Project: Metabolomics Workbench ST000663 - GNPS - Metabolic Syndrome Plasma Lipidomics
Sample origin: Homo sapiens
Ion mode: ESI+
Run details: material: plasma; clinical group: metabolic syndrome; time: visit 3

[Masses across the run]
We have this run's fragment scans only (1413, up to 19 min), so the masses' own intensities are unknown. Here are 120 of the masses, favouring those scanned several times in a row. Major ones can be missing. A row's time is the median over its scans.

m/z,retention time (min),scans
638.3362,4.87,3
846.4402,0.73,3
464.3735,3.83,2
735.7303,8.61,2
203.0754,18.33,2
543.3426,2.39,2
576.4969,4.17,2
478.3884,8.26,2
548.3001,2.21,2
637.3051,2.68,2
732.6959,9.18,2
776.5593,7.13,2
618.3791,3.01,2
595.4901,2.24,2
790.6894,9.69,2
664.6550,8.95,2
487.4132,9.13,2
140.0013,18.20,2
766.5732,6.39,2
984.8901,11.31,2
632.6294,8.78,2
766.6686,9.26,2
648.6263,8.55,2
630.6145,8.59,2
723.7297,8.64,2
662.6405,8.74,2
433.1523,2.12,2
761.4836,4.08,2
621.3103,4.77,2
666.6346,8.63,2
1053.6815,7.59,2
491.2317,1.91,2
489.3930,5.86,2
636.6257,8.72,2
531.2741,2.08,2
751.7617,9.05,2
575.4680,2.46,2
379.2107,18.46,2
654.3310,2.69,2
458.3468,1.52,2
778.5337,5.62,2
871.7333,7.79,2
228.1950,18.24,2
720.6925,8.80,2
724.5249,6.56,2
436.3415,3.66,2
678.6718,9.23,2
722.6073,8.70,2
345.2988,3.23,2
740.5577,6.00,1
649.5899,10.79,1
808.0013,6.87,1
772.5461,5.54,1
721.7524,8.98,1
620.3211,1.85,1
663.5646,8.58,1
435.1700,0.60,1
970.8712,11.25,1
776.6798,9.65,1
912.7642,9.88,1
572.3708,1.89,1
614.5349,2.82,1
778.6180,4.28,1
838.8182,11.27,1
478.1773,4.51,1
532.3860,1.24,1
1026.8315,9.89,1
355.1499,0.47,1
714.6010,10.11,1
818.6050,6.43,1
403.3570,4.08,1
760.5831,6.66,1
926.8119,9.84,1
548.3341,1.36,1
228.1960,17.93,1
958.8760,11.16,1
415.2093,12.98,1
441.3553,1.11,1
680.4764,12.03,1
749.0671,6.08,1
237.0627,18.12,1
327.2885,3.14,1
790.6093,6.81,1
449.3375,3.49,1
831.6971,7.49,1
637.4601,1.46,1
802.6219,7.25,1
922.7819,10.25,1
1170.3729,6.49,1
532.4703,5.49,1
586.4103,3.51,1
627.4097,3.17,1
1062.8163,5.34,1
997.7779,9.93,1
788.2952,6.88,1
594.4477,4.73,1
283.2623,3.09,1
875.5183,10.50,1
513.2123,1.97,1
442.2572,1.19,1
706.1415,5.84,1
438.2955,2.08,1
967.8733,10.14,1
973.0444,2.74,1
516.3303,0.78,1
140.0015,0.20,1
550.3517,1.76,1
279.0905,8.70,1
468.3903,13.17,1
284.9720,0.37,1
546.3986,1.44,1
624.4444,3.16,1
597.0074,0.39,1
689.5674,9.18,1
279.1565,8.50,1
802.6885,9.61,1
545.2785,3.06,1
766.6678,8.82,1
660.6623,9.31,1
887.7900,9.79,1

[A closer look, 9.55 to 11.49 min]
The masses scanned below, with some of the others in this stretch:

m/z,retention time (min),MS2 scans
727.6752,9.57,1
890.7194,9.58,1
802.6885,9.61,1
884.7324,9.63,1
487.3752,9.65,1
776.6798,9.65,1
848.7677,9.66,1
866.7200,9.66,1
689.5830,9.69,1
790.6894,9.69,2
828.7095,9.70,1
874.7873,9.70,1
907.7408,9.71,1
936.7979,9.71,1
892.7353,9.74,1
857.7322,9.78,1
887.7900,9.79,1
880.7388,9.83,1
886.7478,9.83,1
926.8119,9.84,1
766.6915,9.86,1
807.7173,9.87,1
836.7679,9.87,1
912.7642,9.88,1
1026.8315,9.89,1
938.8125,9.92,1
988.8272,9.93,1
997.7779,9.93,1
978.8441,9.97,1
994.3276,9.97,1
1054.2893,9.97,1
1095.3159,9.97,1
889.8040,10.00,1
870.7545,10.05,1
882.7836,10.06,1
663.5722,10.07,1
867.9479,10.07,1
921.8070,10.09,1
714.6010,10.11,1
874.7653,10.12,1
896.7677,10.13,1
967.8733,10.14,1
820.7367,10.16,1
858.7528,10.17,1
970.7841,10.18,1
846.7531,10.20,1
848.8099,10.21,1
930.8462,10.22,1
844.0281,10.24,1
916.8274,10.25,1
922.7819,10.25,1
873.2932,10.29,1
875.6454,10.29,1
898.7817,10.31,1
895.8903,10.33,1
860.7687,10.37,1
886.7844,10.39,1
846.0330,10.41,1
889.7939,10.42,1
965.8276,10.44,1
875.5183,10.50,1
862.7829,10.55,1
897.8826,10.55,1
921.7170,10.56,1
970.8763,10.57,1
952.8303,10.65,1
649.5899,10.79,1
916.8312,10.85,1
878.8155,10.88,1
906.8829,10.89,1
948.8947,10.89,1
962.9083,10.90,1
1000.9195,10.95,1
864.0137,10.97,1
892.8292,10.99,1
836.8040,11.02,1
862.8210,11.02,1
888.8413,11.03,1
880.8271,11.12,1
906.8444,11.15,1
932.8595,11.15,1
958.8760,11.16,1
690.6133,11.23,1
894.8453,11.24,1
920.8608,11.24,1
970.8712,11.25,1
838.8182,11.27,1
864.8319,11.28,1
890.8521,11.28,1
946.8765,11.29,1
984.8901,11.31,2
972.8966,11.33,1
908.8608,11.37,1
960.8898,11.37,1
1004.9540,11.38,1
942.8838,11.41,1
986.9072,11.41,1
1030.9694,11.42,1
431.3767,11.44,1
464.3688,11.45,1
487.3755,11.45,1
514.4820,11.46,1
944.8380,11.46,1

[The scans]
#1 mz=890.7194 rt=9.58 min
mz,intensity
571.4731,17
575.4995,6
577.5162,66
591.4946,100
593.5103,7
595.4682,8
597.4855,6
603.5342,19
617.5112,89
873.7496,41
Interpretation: Best ion formula, uncertain: C57H96NO6+.
Assigned peaks: 617.5112 = C39H69O5+; 603.5342 = C39H71O4+; 597.4855 = C39H65O4+; 595.4682 = C39H63O4+; 593.5103 = C37H69O5+; 591.4946 = C37H67O5+; 577.5162 = C37H69O4+; 575.4995 = C37H67O4+; 571.4731 = C37H63O4+

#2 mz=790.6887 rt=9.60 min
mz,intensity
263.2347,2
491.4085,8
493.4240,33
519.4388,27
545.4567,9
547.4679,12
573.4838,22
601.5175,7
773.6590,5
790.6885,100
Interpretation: Lipid: TG 46:3 (C49H88O6, [M+NH4]+).
Assigned peaks: 790.6885 = precursor; 601.5175 = C39H69O4+; 573.4838 = C37H65O4+; 545.4567 = C35H61O4+; 519.4388 = C33H59O4+; 493.4240 = C31H57O4+; 491.4085 = C31H55O4+

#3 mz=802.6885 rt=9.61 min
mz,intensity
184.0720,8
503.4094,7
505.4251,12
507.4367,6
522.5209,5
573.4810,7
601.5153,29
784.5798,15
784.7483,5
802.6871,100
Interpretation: Lipid: TG 47:4 (C50H88O6, [M+NH4]+).
Assigned peaks: 802.6871 = precursor; 601.5153 = C39H69O4+; 522.5209 = C34H68NO2+; 505.4251 = C32H57O4+; 503.4094 = C32H55O4+

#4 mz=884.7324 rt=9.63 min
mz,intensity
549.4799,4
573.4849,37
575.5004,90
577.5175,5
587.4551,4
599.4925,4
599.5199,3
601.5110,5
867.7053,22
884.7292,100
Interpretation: Best ion formula, uncertain: C55H98NO7+.
Assigned peaks: 884.7292 = precursor; 867.7053 = C55H95O7+ loss of NH3; 577.5175 = C37H69O4+; 575.5004 = C37H67O4+; 573.4849 = C37H65O4+

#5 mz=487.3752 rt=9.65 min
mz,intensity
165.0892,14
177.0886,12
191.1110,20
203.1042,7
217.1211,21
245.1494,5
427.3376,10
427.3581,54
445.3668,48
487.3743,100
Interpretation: Best ion formula, uncertain: C31H51O4+. Estimated probability 0.66.
Assigned peaks: 487.3743 = precursor; 445.3668 = C29H49O3+ loss of C2H2O; 427.3581 = C29H47O2+ loss of C2H4O2; 217.1211 = C14H17O2+

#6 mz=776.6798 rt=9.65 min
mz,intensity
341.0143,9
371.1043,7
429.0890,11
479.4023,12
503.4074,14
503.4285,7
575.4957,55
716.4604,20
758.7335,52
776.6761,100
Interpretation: Best ion formula, uncertain: C48H90NO6+. This scan alone may not settle the call.

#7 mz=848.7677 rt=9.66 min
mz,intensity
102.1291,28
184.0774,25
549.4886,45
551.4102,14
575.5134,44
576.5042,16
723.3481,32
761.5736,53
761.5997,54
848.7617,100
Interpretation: Ion formula C53H102NO6+; adduct and structure open.

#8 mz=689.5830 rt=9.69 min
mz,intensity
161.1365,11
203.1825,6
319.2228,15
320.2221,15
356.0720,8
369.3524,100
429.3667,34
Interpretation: Best ion formula, uncertain: C47H77O3+. Another ion of the same compound would help confirm this. Estimated probability 0.65.
Assigned peaks: 369.3524 = C27H45+

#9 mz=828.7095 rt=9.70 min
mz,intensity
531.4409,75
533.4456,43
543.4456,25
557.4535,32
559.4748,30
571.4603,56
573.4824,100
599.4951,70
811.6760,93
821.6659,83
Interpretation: Best ion formula, uncertain: C52H94NO6+. Estimated probability 0.76. Likely class: Glycerolipids.
Assigned peaks: 811.6760 = C52H91O6+ loss of NH3; 599.4951 = C38H65NO4+•; 571.4603 = C36H61NO4+•; 559.4748 = C36H63O4+; 557.4535 = C36H61O4+; 533.4456 = C33H59NO4+•; 531.4409 = C34H59O4+

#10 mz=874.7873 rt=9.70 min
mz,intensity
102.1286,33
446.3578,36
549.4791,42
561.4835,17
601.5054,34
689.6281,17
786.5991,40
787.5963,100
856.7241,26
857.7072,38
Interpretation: Best ion formula, uncertain: C55H104NO6+.

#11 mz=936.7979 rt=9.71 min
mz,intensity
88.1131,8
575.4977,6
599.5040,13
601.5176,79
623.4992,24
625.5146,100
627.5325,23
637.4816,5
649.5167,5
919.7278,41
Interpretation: [M+NH4]+ of TG 57:7, C60H102O6 (rule-based lipid annotation).
Assigned peaks: 649.5167 = C43H69O4+; 637.4816 = C41H65O5+; 627.5325 = C41H71O4+; 625.5146 = C41H69O4+; 623.4992 = C41H67O4+; 601.5176 = C39H69O4+; 599.5040 = C39H67O4+; 88.1131 = C5H14N+

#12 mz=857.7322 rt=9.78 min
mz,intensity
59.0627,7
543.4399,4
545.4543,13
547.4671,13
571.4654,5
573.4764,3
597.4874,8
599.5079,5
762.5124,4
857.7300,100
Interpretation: Best ion formula, uncertain: C53H97N2O6+. Another ion of the same compound would help confirm this. Estimated probability 0.87.
Assigned peaks: 857.7300 = precursor; 599.5079 = C39H67O4+; 573.4764 = C36H63NO4+•; 571.4654 = C32H63N2O6+; 547.4671 = C30H63N2O6+

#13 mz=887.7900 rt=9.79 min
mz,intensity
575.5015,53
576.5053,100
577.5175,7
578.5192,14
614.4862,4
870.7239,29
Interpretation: Best ion formula, uncertain: C56H104NO6+. What was isolated is the M+1 isotope of that ion.

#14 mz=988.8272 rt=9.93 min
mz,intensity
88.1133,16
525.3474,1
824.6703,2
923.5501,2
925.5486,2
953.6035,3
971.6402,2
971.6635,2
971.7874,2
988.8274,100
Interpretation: Best ion formula, uncertain: C64H110NO6+. Estimated probability 0.61.

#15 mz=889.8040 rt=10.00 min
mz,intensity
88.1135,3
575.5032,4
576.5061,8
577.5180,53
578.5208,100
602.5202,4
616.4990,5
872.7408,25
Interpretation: Ion formula C56H106NO6+; adduct and structure open. What was isolated is the M+1 isotope of that ion.

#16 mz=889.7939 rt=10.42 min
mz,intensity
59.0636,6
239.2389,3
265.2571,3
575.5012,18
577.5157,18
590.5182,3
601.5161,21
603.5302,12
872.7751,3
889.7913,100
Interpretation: Best ion formula, uncertain: C55H105N2O6+. Another ion of the same compound would help confirm this. Estimated probability 0.76.
Assigned peaks: 889.7913 = precursor; 872.7751 = C55H102NO6+ loss of NH3; 603.5302 = C34H71N2O6+; 590.5182 = C37H68NO4+

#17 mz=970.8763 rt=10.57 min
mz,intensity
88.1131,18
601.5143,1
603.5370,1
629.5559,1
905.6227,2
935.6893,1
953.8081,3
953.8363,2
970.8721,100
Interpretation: Best ion formula, uncertain: C62H116NO6+. Estimated probability 0.80.
Assigned peaks: 970.8721 = precursor; 603.5370 = C39H71O4+

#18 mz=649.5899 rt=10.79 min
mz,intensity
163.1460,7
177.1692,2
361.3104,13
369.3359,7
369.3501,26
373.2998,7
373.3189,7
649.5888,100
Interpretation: Tentatively the lipid CE 18:2 (C45H76O2, [M+H]+). This scan alone may not settle the call. Estimated probability 0.58.
Assigned peaks: 649.5888 = precursor; 369.3501 = C27H45+; 361.3104 = C24H41O2+

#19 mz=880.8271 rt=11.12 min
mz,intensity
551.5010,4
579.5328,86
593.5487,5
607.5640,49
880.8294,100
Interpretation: C55H110NO6+; most likely C55H106O6 as [M+NH4]+. No structure assigned. Estimated probability 1.00. Likely class: Glycerolipids.
Assigned peaks: 880.8294 = precursor; 607.5640 = C39H75O4+; 593.5487 = C38H73O4+; 579.5328 = C37H71O4+; 551.5010 = C35H67O4+

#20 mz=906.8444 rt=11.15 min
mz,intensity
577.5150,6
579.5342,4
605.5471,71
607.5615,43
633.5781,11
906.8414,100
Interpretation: triacylglycerol; TG 54:1; C57H108O6; [M+NH4]+.
Assigned peaks: 906.8414 = precursor; 633.5781 = C41H77O4+; 605.5471 = C39H73O4+; 579.5342 = C37H71O4+; 577.5150 = C37H69O4+

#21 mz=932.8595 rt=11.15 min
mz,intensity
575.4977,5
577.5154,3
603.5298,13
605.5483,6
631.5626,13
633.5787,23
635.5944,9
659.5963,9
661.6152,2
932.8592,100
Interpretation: Level 3: TG 56:2 | C59H110O6 | [M+NH4]+. Only the total of carbons and double bonds is known.
Assigned peaks: 932.8592 = precursor; 661.6152 = C43H81O4+; 659.5963 = C43H79O4+; 635.5944 = C41H79O4+; 633.5787 = C41H77O4+; 631.5626 = C41H75O4+; 605.5483 = C39H73O4+; 577.5154 = C37H69O4+

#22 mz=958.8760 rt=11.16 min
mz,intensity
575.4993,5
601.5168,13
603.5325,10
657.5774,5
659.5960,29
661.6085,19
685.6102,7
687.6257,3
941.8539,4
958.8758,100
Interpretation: triacylglycerol; TG 58:3; C61H112O6; [M+NH4]+.
Assigned peaks: 958.8758 = precursor; 941.8539 = C61H113O6+ loss of NH3; 687.6257 = C45H83O4+; 685.6102 = C45H81O4+; 661.6085 = C43H81O4+; 659.5960 = C43H79O4+; 657.5774 = C43H77O4+; 603.5325 = C39H71O4+; 601.5168 = C39H69O4+

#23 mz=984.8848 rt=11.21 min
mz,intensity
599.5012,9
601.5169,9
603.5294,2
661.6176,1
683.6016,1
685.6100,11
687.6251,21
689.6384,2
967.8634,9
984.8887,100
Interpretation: C63H118NO6+; most likely C63H114O6 as [M+NH4]+. No structure assigned. Estimated probability 0.99. Likely class: Glycerolipids.
Assigned peaks: 984.8887 = precursor; 967.8634 = C63H115O6+ loss of NH3; 687.6251 = C45H83O4+; 685.6100 = C45H81O4+; 683.6016 = C45H79O4+; 661.6176 = C43H81O4+; 601.5169 = C39H69O4+; 599.5012 = C39H67O4+

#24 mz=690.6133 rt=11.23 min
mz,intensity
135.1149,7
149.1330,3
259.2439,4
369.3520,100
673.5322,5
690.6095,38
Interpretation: Fragments are those of a cholesteryl ester. Mass fits CE 20:4, C47H76O2, as [M+NH4]+. Double-bond position and branching are not determined.
Assigned peaks: 369.3520 = C27H45+; 259.2439 = C19H31+

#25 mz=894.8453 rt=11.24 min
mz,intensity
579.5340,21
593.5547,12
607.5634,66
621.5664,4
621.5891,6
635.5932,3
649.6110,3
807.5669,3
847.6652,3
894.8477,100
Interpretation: Level 3: TG 53:0 | C56H108O6 | [M+NH4]+.
Assigned peaks: 894.8477 = precursor; 649.6110 = C42H81O4+; 635.5932 = C41H79O4+; 607.5634 = C39H75O4+; 593.5547 = C38H73O4+; 579.5340 = C37H71O4+

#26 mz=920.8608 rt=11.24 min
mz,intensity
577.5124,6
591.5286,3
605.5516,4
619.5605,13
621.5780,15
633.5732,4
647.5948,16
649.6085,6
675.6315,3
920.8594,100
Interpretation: Ion formula C58H114NO6+; adduct and structure open. Estimated probability 1.00. Likely class: Glycerolipids.
Assigned peaks: 920.8594 = precursor; 675.6315 = C44H83O4+; 649.6085 = C42H81O4+; 647.5948 = C42H79O4+; 633.5732 = C40H75NO4+•; 621.5780 = C40H77O4+; 605.5516 = C39H73O4+

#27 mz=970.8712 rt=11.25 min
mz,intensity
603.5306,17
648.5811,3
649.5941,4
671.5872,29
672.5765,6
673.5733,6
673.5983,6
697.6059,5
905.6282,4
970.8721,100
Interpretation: Best ion formula, uncertain: C62H116NO6+. Estimated probability 0.71. Likely class: Glycerolipids. This scan alone may not settle the call.
Assigned peaks: 970.8721 = precursor; 673.5983 = C43H79NO4+•; 673.5733 = C43H77O5+; 671.5872 = C43H77NO4+•; 603.5306 = C39H71O4+

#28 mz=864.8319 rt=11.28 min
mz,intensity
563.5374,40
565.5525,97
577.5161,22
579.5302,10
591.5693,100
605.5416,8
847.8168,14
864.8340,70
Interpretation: Best ion formula, uncertain: C55H110NO5+.
Assigned peaks: 864.8340 = precursor; 847.8168 = C55H107O5+ loss of NH3; 591.5693 = C39H75O3+; 565.5525 = C37H73O3+; 563.5374 = C37H71O3+

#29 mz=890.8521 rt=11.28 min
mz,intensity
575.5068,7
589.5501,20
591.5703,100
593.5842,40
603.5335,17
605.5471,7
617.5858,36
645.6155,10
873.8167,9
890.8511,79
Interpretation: Best ion formula, uncertain: C57H112NO5+.
Assigned peaks: 890.8511 = precursor; 645.6155 = C43H81O3+; 617.5858 = C41H77O3+; 605.5471 = C39H73O4+; 593.5842 = C39H77O3+; 591.5703 = C39H75O3+

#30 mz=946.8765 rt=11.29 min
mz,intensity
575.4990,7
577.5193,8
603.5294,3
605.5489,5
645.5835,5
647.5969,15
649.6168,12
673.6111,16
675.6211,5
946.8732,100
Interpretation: Ion formula C60H116NO6+; adduct and structure open. Estimated probability 1.00.
Assigned peaks: 946.8732 = precursor; 675.6211 = C43H81NO4+•; 673.6111 = C44H81O4+; 649.6168 = C42H81O4+; 647.5969 = C42H79O4+; 645.5835 = C42H77O4+; 605.5489 = C39H73O4+; 577.5193 = C37H69O4+

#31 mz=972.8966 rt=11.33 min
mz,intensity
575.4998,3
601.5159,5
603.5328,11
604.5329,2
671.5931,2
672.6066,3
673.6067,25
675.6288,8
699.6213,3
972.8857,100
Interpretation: Level 3: TG 59:3 | C62H114O6 | [M+NH4]+.
Assigned peaks: 972.8857 = precursor; 699.6213 = C45H81NO4+•; 675.6288 = C44H83O4+; 672.6066 = C44H80O4+•; 671.5931 = C44H79O4+; 604.5329 = C38H70NO4+; 603.5328 = C39H71O4+; 601.5159 = C39H69O4+; 575.4998 = C37H67O4+

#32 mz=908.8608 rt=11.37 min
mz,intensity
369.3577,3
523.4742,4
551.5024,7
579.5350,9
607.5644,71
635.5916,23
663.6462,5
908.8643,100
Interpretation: [M+NH4]+ of TG 54:0, C57H110O6 (rule-based lipid annotation).
Assigned peaks: 908.8643 = precursor; 607.5644 = C39H75O4+; 579.5350 = C37H71O4+; 551.5024 = C35H67O4+; 523.4742 = C33H63O4+

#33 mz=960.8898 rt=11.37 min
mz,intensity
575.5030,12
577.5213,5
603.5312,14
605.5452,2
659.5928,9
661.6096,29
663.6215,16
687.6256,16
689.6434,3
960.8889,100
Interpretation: Level 3: TG 58:2 | C61H114O6 | [M+NH4]+.
Assigned peaks: 960.8889 = precursor; 689.6434 = C45H85O4+; 687.6256 = C45H83O4+; 661.6096 = C43H81O4+; 659.5928 = C43H79O4+; 603.5312 = C39H71O4+; 577.5213 = C37H69O4+; 575.5030 = C37H67O4+

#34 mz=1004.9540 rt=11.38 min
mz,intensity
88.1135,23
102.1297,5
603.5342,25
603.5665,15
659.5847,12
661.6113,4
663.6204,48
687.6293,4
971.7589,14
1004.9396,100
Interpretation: Best ion formula, uncertain: C64H126NO6+.

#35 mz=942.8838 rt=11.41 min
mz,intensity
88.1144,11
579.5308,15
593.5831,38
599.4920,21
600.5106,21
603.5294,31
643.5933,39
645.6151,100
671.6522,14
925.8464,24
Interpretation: Best ion formula, uncertain: C61H116NO5+. Estimated probability 0.76. Likely class: Glycerolipids.
Assigned peaks: 671.6522 = C42H87O5+; 645.6151 = C43H81O3+; 643.5933 = C42H77NO3+•; 600.5106 = C39H68O4+•; 593.5831 = C39H77O3+; 579.5308 = C37H71O4+

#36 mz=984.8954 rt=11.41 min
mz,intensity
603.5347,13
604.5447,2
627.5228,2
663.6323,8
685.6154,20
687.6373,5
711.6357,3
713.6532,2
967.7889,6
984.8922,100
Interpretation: Ion formula C63H118NO6+; adduct and structure open. Estimated probability 1.00. Likely class: Glycerolipids.
Assigned peaks: 984.8922 = precursor; 685.6154 = C45H81O4+; 603.5347 = C39H71O4+

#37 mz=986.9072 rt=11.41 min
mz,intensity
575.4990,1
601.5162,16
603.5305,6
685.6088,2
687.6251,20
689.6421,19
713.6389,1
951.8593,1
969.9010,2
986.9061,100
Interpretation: triacylglycerol; TG 60:3; C63H116O6; [M+NH4]+.
Assigned peaks: 986.9061 = precursor; 689.6421 = C45H85O4+; 687.6251 = C45H83O4+; 685.6088 = C45H81O4+; 603.5305 = C39H71O4+; 601.5162 = C39H69O4+

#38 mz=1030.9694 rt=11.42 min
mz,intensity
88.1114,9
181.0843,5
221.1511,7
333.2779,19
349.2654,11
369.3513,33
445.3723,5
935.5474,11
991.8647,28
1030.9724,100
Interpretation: Best ion formula, uncertain: C66H128NO6+.

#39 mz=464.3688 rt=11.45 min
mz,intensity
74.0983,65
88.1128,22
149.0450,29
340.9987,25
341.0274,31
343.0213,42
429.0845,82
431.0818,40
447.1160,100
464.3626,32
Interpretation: Best ion formula, uncertain: C28H50NO4+. This scan alone may not settle the call. Much of the strong signal is not assigned to this ion.

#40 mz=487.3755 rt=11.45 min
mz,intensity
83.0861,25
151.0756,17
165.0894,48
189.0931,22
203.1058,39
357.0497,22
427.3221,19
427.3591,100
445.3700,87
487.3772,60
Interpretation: Ion formula C31H51O4+; adduct and structure open. Estimated probability 0.96. Likely class: Prenol lipids. This scan alone may not settle the call.
Assigned peaks: 487.3772 = precursor; 445.3700 = C29H49O3+ loss of C2H2O; 427.3591 = C29H47O2+ loss of C2H4O2; 427.3221 = C28H43O3+ loss of C3H8O; 203.1058 = C13H15O2+; 151.0756 = C9H11O2+; 83.0861 = C6H11+

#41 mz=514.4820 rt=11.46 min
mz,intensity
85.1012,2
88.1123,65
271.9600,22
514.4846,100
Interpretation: Best ion formula, uncertain: C31H64NO4+. Estimated probability 0.53.

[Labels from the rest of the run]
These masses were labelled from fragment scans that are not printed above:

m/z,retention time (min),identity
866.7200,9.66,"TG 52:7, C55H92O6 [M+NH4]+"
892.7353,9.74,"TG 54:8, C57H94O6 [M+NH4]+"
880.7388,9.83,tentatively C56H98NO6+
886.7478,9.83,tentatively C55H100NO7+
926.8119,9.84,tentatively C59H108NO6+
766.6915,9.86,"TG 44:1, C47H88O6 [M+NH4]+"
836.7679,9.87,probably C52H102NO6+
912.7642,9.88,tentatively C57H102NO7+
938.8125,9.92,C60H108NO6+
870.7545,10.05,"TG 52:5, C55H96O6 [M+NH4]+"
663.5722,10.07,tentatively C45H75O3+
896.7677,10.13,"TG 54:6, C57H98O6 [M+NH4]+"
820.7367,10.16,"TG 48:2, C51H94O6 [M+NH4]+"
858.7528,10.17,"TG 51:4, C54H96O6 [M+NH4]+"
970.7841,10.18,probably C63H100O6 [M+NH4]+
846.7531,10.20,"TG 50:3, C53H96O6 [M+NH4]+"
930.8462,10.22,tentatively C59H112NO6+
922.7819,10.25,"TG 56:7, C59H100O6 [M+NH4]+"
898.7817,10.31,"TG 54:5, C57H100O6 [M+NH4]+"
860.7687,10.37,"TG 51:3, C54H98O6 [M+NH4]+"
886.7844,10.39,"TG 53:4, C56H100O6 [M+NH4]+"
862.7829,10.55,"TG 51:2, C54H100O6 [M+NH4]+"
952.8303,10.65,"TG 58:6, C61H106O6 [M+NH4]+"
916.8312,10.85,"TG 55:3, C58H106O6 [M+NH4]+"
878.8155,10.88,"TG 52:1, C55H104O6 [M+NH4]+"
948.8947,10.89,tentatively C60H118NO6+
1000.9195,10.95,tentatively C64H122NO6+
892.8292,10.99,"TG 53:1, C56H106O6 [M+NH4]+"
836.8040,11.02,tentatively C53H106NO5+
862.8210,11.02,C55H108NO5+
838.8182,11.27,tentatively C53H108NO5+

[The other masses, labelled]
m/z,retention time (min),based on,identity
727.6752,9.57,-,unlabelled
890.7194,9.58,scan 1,tentatively C57H96NO6+
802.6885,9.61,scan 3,"TG 47:4, C50H88O6 [M+NH4]+"
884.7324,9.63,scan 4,tentatively C55H98NO7+
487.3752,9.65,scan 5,tentatively C31H51O4+
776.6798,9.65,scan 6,tentatively C48H90NO6+
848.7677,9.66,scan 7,probably C53H102NO6+
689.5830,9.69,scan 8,tentatively C47H77O3+
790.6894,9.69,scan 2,"TG 46:3, C49H88O6 [M+NH4]+"
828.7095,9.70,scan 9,tentatively C52H94NO6+
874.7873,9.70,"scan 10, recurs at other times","tentatively C55H104NO6+ (perhaps background, or a peak's tail)"
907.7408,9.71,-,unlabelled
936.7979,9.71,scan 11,"TG 57:7, C60H102O6 [M+NH4]+"
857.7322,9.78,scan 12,tentatively C53H97N2O6+
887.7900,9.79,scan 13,perhaps an isotope peak of C56H104NO6+
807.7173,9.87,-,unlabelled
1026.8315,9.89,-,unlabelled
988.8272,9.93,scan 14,tentatively C64H110NO6+
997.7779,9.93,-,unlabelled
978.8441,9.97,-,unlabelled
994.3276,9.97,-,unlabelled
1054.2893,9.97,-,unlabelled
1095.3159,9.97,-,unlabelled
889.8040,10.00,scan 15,perhaps an isotope peak of C56H106NO6+
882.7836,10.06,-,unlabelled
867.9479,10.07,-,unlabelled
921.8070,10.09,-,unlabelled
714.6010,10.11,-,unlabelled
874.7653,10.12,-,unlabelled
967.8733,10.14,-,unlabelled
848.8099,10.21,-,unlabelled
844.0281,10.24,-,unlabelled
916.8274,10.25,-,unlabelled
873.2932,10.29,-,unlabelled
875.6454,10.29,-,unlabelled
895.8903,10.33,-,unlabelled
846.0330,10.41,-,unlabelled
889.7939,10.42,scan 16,tentatively C55H105N2O6+
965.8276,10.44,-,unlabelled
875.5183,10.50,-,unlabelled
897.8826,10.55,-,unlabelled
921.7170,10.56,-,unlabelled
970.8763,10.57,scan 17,tentatively C62H116NO6+
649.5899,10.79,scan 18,"tentatively CE 18:2, C45H76O2 [M+H]+"
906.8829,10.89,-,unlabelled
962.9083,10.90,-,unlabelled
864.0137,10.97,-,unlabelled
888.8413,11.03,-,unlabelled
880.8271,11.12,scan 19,probably C55H106O6 [M+NH4]+
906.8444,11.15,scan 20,"TG 54:1, C57H108O6 [M+NH4]+"
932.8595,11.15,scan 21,"TG 56:2, C59H110O6 [M+NH4]+"
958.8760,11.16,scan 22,"TG 58:3, C61H112O6 [M+NH4]+"
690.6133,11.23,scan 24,"CE 20:4, C47H76O2 [M+NH4]+"
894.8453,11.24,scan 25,"TG 53:0, C56H108O6 [M+NH4]+"
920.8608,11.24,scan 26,C58H114NO6+
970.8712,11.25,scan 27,tentatively C62H116NO6+
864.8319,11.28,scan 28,tentatively C55H110NO5+
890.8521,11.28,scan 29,tentatively C57H112NO5+
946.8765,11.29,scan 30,C60H116NO6+
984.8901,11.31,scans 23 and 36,probably C63H114O6 [M+NH4]+
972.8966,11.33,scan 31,"TG 59:3, C62H114O6 [M+NH4]+"
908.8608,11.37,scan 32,"TG 54:0, C57H110O6 [M+NH4]+"
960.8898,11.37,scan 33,"TG 58:2, C61H114O6 [M+NH4]+"
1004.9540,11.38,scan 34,tentatively C64H126NO6+
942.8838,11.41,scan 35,tentatively C61H116NO5+
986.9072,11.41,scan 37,"TG 60:3, C63H116O6 [M+NH4]+"
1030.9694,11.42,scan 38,tentatively C66H128NO6+
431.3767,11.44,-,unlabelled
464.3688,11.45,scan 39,tentatively C28H50NO4+ (the spectrum may be mixed)
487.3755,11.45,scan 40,probably C31H51O4+
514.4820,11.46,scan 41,tentatively C31H64NO4+
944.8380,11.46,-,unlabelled